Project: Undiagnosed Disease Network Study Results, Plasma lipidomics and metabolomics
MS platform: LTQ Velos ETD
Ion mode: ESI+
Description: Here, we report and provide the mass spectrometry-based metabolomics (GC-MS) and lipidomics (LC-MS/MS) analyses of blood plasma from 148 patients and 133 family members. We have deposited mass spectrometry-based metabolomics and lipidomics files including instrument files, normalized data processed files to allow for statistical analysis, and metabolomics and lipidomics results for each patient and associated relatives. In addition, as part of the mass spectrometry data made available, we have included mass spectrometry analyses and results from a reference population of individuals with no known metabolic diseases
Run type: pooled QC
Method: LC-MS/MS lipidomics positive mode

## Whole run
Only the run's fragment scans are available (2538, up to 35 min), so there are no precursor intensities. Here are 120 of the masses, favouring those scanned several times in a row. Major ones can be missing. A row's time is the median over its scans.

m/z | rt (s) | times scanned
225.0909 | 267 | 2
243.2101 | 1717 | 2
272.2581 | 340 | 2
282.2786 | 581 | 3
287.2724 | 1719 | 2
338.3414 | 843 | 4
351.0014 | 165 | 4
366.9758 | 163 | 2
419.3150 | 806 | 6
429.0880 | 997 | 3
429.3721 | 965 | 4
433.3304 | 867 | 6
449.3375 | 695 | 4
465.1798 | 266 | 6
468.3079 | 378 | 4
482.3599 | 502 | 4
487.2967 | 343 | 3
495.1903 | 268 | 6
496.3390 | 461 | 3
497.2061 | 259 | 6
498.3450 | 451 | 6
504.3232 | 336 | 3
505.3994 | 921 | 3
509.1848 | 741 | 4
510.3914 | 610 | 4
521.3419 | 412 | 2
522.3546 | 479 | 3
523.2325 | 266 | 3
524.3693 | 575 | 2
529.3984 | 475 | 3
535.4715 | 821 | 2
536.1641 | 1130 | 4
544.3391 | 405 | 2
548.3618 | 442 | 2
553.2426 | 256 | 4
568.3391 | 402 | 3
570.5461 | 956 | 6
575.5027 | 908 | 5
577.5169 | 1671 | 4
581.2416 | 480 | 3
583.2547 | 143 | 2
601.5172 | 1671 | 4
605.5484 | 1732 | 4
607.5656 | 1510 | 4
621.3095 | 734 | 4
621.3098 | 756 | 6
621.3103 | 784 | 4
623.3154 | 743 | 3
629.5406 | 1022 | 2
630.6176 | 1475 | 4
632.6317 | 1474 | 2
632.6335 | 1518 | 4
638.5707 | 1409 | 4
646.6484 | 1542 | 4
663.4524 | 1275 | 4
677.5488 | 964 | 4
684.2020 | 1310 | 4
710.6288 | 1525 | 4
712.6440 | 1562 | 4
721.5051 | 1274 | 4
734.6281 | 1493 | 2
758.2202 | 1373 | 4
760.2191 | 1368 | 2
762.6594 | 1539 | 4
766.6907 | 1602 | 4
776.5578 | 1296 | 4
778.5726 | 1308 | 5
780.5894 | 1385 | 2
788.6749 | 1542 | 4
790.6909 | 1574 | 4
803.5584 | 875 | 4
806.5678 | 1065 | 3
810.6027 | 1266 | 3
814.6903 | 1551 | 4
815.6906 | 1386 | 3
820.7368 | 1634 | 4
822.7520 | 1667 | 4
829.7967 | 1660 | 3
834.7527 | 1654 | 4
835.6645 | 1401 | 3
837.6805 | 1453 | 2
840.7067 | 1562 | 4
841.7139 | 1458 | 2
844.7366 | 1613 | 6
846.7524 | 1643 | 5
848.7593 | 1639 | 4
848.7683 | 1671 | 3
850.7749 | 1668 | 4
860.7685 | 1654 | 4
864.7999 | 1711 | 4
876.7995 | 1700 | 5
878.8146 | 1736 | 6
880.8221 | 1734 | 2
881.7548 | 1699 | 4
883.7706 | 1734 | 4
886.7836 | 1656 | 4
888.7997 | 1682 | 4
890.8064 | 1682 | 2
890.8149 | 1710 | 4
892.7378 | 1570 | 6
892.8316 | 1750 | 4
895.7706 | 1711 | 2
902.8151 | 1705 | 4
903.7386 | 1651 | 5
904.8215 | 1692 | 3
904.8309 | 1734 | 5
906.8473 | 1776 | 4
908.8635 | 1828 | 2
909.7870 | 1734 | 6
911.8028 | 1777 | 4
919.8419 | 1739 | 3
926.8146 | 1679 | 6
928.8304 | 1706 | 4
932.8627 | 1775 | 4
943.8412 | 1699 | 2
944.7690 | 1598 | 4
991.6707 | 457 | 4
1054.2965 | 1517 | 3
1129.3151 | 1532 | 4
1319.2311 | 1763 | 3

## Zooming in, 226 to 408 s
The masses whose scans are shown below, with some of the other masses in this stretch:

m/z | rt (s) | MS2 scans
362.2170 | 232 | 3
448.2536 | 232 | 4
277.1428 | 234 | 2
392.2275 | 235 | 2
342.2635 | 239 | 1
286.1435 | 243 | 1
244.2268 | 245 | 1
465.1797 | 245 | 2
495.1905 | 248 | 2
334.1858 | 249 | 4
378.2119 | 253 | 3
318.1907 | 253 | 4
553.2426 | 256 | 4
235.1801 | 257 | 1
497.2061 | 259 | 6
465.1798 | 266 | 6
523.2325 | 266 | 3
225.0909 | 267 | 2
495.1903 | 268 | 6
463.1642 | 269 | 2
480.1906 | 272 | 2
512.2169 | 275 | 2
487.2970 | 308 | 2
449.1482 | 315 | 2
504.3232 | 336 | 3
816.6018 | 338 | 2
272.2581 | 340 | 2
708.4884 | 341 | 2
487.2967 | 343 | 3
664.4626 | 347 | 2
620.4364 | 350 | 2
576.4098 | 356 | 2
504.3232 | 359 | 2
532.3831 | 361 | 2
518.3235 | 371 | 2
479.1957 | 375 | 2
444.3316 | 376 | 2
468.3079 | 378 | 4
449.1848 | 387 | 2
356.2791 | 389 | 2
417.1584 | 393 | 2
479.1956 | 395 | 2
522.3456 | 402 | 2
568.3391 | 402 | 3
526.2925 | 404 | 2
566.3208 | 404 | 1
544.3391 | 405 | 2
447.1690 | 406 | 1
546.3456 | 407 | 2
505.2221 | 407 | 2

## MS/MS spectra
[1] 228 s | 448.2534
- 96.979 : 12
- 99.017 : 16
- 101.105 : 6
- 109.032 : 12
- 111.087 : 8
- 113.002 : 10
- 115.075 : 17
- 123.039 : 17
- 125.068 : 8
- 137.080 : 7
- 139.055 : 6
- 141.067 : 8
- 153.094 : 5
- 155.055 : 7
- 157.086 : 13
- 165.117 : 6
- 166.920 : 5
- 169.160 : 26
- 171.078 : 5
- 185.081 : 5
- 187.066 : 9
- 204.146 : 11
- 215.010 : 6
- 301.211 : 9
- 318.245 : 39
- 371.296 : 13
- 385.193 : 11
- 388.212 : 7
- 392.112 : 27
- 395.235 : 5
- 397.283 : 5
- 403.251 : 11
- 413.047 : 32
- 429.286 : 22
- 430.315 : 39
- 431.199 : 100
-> Fragments with one fitting formula: 157.086 C8H13O3+, 139.055 C11H7+, 115.075 C6H11O2+.

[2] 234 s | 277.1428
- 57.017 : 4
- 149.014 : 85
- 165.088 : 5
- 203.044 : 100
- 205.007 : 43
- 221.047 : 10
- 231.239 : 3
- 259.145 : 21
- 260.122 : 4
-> The ion is C16H21O4+. This scan alone may not settle the call. Some main peaks are unassigned, so the spectrum may be mixed.

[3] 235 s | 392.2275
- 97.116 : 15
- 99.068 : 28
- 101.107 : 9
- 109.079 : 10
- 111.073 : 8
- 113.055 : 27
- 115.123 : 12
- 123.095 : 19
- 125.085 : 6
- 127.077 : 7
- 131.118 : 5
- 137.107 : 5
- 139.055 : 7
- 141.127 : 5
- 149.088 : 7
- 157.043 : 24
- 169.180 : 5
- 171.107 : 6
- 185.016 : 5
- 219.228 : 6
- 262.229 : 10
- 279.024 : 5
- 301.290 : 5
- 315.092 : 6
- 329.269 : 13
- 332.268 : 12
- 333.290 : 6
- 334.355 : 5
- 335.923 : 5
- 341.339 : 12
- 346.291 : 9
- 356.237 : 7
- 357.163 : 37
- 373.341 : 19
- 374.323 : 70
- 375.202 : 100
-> Tentative composition C18H34NO8+. This scan alone may not settle the call.

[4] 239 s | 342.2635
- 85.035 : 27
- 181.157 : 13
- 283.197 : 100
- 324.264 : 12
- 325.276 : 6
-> Tentative composition C19H36NO4+. This scan alone may not settle the call.

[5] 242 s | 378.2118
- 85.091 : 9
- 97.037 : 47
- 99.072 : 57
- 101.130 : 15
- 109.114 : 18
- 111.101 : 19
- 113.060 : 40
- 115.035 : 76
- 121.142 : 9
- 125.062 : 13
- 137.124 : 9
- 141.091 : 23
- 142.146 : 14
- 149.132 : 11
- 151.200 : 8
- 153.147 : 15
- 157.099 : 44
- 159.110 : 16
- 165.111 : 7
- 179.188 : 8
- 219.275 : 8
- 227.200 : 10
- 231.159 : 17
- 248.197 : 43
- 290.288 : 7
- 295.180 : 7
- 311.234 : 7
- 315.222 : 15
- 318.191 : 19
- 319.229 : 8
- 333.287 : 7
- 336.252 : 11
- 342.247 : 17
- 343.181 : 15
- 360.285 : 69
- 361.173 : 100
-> Tentative composition C17H32NO8+.

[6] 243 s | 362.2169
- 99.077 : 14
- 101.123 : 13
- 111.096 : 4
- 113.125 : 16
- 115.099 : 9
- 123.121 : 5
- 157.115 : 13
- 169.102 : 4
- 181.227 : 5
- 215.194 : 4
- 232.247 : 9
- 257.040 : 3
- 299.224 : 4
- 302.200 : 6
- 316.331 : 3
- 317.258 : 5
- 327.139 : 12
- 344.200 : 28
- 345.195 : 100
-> The ion is C17H32NO7+. This scan alone may not settle the call.

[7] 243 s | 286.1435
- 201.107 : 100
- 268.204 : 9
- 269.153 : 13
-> Tentative composition C17H20NO3+. This scan alone may not settle the call. Some main peaks are unassigned, so the spectrum may be mixed.

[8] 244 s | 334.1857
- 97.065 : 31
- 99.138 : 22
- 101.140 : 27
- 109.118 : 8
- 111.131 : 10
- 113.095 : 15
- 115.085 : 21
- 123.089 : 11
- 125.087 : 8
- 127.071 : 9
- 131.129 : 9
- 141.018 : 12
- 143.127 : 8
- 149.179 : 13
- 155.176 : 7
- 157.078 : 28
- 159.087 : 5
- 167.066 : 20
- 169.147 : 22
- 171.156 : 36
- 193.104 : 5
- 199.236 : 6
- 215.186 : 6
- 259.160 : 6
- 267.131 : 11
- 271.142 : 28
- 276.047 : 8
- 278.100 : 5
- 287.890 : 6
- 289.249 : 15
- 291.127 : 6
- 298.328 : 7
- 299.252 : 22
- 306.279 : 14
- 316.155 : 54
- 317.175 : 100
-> The ion is C15H28NO7+. This scan alone may not settle the call.

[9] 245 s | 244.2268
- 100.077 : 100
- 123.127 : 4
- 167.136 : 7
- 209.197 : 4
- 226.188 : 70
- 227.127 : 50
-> Tentative composition C14H30NO2+.

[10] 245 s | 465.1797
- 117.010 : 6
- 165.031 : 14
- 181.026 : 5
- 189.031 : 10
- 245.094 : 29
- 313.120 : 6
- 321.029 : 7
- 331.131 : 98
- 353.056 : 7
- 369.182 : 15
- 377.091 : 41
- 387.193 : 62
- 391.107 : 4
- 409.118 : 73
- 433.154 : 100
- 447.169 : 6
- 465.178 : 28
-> Ranked ion formulas (unconfirmed): C20H35O8P2+, score 0.65. The first would be C20H34O8P2 as [M+H]+. If C20H35O8P2+: peaks explained: 447.169 C20H33O7P2+, 433.154 C19H31O7P2+, 409.118 C16H27O8P2+, 377.091 C15H23O7P2+, 369.182 C19H30O5P+, 353.056 C12H19O8P2+, 321.029 C11H15O7P2+, 313.120 C15H22O5P+, 245.094 C11H18O4P+, 189.031 C7H10O4P+, 181.026 C5H10O5P+, 165.031 C5H10O4P+. Losses from the precursor: CH4O to 433.154, C4H8 to 409.118.

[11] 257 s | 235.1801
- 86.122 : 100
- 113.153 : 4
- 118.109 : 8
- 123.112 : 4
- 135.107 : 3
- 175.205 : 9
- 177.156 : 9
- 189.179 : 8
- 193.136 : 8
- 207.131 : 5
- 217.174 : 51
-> Tentative composition C14H23N2O+. This scan alone may not settle the call. Some main peaks are unassigned, so the spectrum may be mixed.

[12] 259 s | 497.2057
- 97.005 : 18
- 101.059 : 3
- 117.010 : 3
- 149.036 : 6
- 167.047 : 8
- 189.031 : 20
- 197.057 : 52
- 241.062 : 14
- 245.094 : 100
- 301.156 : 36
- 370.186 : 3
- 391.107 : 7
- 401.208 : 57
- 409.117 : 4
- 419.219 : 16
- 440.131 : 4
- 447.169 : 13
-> Tentative composition C21H39O9P2+. (p = 0.51).
Fragment ions:
447.169 C20H33O7P2+
401.208 C20H34O6P+ (CH5O3P lost)
301.156 C15H26O4P+
245.094 C11H18O4P+
241.062 C11H14O4P+
197.057 C6H14O5P+
189.031 C7H10O4P+
167.047 C5H12O4P+
149.036 C5H10O3P+
97.005 CH6O3P+

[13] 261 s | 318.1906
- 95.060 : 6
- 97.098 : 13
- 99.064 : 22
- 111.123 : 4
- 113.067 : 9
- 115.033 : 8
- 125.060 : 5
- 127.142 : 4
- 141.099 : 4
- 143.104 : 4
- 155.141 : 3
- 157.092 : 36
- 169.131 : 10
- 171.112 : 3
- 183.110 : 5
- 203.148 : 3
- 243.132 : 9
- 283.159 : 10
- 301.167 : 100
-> The ion is C15H28NO6+. This scan alone may not settle the call.

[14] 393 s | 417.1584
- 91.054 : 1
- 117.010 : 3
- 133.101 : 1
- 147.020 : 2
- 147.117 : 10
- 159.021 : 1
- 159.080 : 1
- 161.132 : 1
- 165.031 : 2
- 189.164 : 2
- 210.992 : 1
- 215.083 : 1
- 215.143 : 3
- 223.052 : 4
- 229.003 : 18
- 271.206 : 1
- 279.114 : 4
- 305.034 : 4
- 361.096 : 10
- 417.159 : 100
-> [M+H]+ of C19H30O6P2; a weak lead is CC(C)(C)c1ccc(OP2OCC3(COP(O)OC3)CO2)c(C(C)(C)C)c1 or something close to it. (p = 0.51).
Fragment ions:
417.159 precursor
361.096 C15H23O6P2+ (C4H8 lost)
305.034 C11H15O6P2+
279.114 C15H20O3P+
229.003 C5H11O6P2+
223.052 C11H12O3P+
215.143 C15H19O+
215.083 C10H16O3P+
210.992 C5H9O5P2+
189.164 C14H21+
161.132 C12H17+
159.080 C11H11O+
147.117 C11H15+
147.020 C5H8O3P+
Structure candidates for C19H30O6P2 [M+H]+, most likely first:
CC(C)(C)c1ccc(OP2OCC3(COP(O)OC3)CO2)c(C(C)(C)C)c1 (35%)
not listed (65%)

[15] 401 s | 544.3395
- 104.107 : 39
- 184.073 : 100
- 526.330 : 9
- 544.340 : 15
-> [M+H]+ of LPC 20:4, C28H50NO7P (rule-based lipid annotation).
Fragment ions:
544.340 precursor
526.330 C28H49NO6P+ (H2O lost)
184.073 C5H15NO4P+
104.107 C5H14NO+

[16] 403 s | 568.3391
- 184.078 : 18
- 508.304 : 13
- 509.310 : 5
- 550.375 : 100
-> The ion is C30H51NO7P+. This scan alone may not settle the call. Some main peaks are unassigned, so the spectrum may be mixed.

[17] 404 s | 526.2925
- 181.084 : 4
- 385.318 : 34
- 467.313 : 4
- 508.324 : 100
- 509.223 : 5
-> The ion is C27H45NO7P+. This scan alone may not settle the call.

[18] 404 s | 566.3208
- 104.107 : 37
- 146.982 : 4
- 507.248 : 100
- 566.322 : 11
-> Comes out with scan 15, and together they fit one molecule, C28H50NO7P, as [M+H]+ there and [M+Na]+ here. Probably LPC 20:4, C28H50NO7P, as [M+Na]+. (p = 0.89).
Fragment ions:
566.322 precursor
507.248 C25H41NaO7P+ (C3H9N lost)
146.982 C2H5NaO4P+
104.107 C5H14NO+

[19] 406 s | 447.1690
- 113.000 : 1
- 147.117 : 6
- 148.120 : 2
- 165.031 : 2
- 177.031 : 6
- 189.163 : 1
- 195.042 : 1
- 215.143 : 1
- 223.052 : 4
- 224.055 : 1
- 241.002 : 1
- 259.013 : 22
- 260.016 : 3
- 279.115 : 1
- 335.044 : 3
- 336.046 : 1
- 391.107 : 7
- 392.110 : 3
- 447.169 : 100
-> Losses from the precursor: C4H8 to 391.107. Fragments with one fitting formula: 147.117 C11H15+.

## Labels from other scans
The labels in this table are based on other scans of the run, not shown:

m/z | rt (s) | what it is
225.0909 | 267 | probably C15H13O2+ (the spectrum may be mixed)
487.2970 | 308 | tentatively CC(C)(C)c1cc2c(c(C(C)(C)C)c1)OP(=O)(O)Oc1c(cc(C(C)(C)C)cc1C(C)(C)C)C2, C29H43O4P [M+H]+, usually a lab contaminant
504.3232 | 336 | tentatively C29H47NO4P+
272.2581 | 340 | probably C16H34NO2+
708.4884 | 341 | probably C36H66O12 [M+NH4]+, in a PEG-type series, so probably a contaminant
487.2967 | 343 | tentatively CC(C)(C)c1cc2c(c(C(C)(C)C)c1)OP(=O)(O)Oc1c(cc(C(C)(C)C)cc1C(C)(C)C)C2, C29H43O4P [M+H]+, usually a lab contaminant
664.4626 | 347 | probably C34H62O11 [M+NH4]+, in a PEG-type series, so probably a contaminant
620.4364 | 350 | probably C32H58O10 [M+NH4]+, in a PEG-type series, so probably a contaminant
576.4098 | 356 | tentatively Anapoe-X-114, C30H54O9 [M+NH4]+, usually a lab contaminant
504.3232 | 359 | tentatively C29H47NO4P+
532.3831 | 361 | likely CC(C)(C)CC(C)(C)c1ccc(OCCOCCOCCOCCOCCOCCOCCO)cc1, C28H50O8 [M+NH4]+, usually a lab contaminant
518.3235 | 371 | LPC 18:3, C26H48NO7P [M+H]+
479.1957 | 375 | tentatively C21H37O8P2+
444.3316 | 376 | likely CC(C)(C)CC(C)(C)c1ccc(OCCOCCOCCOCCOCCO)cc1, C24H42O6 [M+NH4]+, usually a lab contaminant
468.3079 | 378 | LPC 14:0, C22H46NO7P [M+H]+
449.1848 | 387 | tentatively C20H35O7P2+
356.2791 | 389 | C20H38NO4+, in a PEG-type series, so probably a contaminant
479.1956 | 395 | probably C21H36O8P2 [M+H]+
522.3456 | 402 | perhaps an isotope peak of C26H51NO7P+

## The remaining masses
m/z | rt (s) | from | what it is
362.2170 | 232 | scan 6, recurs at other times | probably C17H32NO7+ (perhaps background, or a peak's tail)
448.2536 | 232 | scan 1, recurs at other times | not assigned (perhaps background, or a peak's tail)
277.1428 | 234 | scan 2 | probably C16H21O4+ (the spectrum may be mixed)
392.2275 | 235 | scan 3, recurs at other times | tentatively C18H34NO8+ (perhaps background, or a peak's tail)
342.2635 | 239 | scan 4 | tentatively C19H36NO4+
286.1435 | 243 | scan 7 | tentatively C17H20NO3+ (the spectrum may be mixed)
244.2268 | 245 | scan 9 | tentatively C14H30NO2+
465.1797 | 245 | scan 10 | not assigned
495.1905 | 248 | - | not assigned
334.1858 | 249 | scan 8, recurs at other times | probably C15H28NO7+ (perhaps background, or a peak's tail)
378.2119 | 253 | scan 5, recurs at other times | tentatively C17H32NO8+ (perhaps background, or a peak's tail)
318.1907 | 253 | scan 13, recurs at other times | probably C15H28NO6+ (perhaps background, or a peak's tail)
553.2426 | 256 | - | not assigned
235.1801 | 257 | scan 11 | tentatively C14H23N2O+ (the spectrum may be mixed)
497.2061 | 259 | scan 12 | tentatively C21H39O9P2+
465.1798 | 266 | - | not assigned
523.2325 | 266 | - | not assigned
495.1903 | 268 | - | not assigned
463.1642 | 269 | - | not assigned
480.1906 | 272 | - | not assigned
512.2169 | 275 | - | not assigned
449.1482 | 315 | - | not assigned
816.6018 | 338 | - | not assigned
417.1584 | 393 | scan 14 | tentatively CC(C)(C)c1ccc(OP2OCC3(COP(O)OC3)CO2)c(C(C)(C)C)c1 or an isomer, C19H30O6P2 [M+H]+, usually a lab contaminant
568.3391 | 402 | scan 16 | probably C30H51NO7P+ (the spectrum may be mixed)
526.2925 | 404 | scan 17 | probably C27H45NO7P+
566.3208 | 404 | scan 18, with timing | probably [M+Na]+ of the molecule that gives 544.3391 (LPC 20:4)
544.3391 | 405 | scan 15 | LPC 20:4, C28H50NO7P [M+H]+
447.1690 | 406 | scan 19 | not assigned
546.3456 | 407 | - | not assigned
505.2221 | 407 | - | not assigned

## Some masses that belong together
- At 405 s, 2 masses probably come from one molecule, LPC 20:4 (C28H50NO7P): 544.3391 [M+H]+ and 566.3208 [M+Na]+.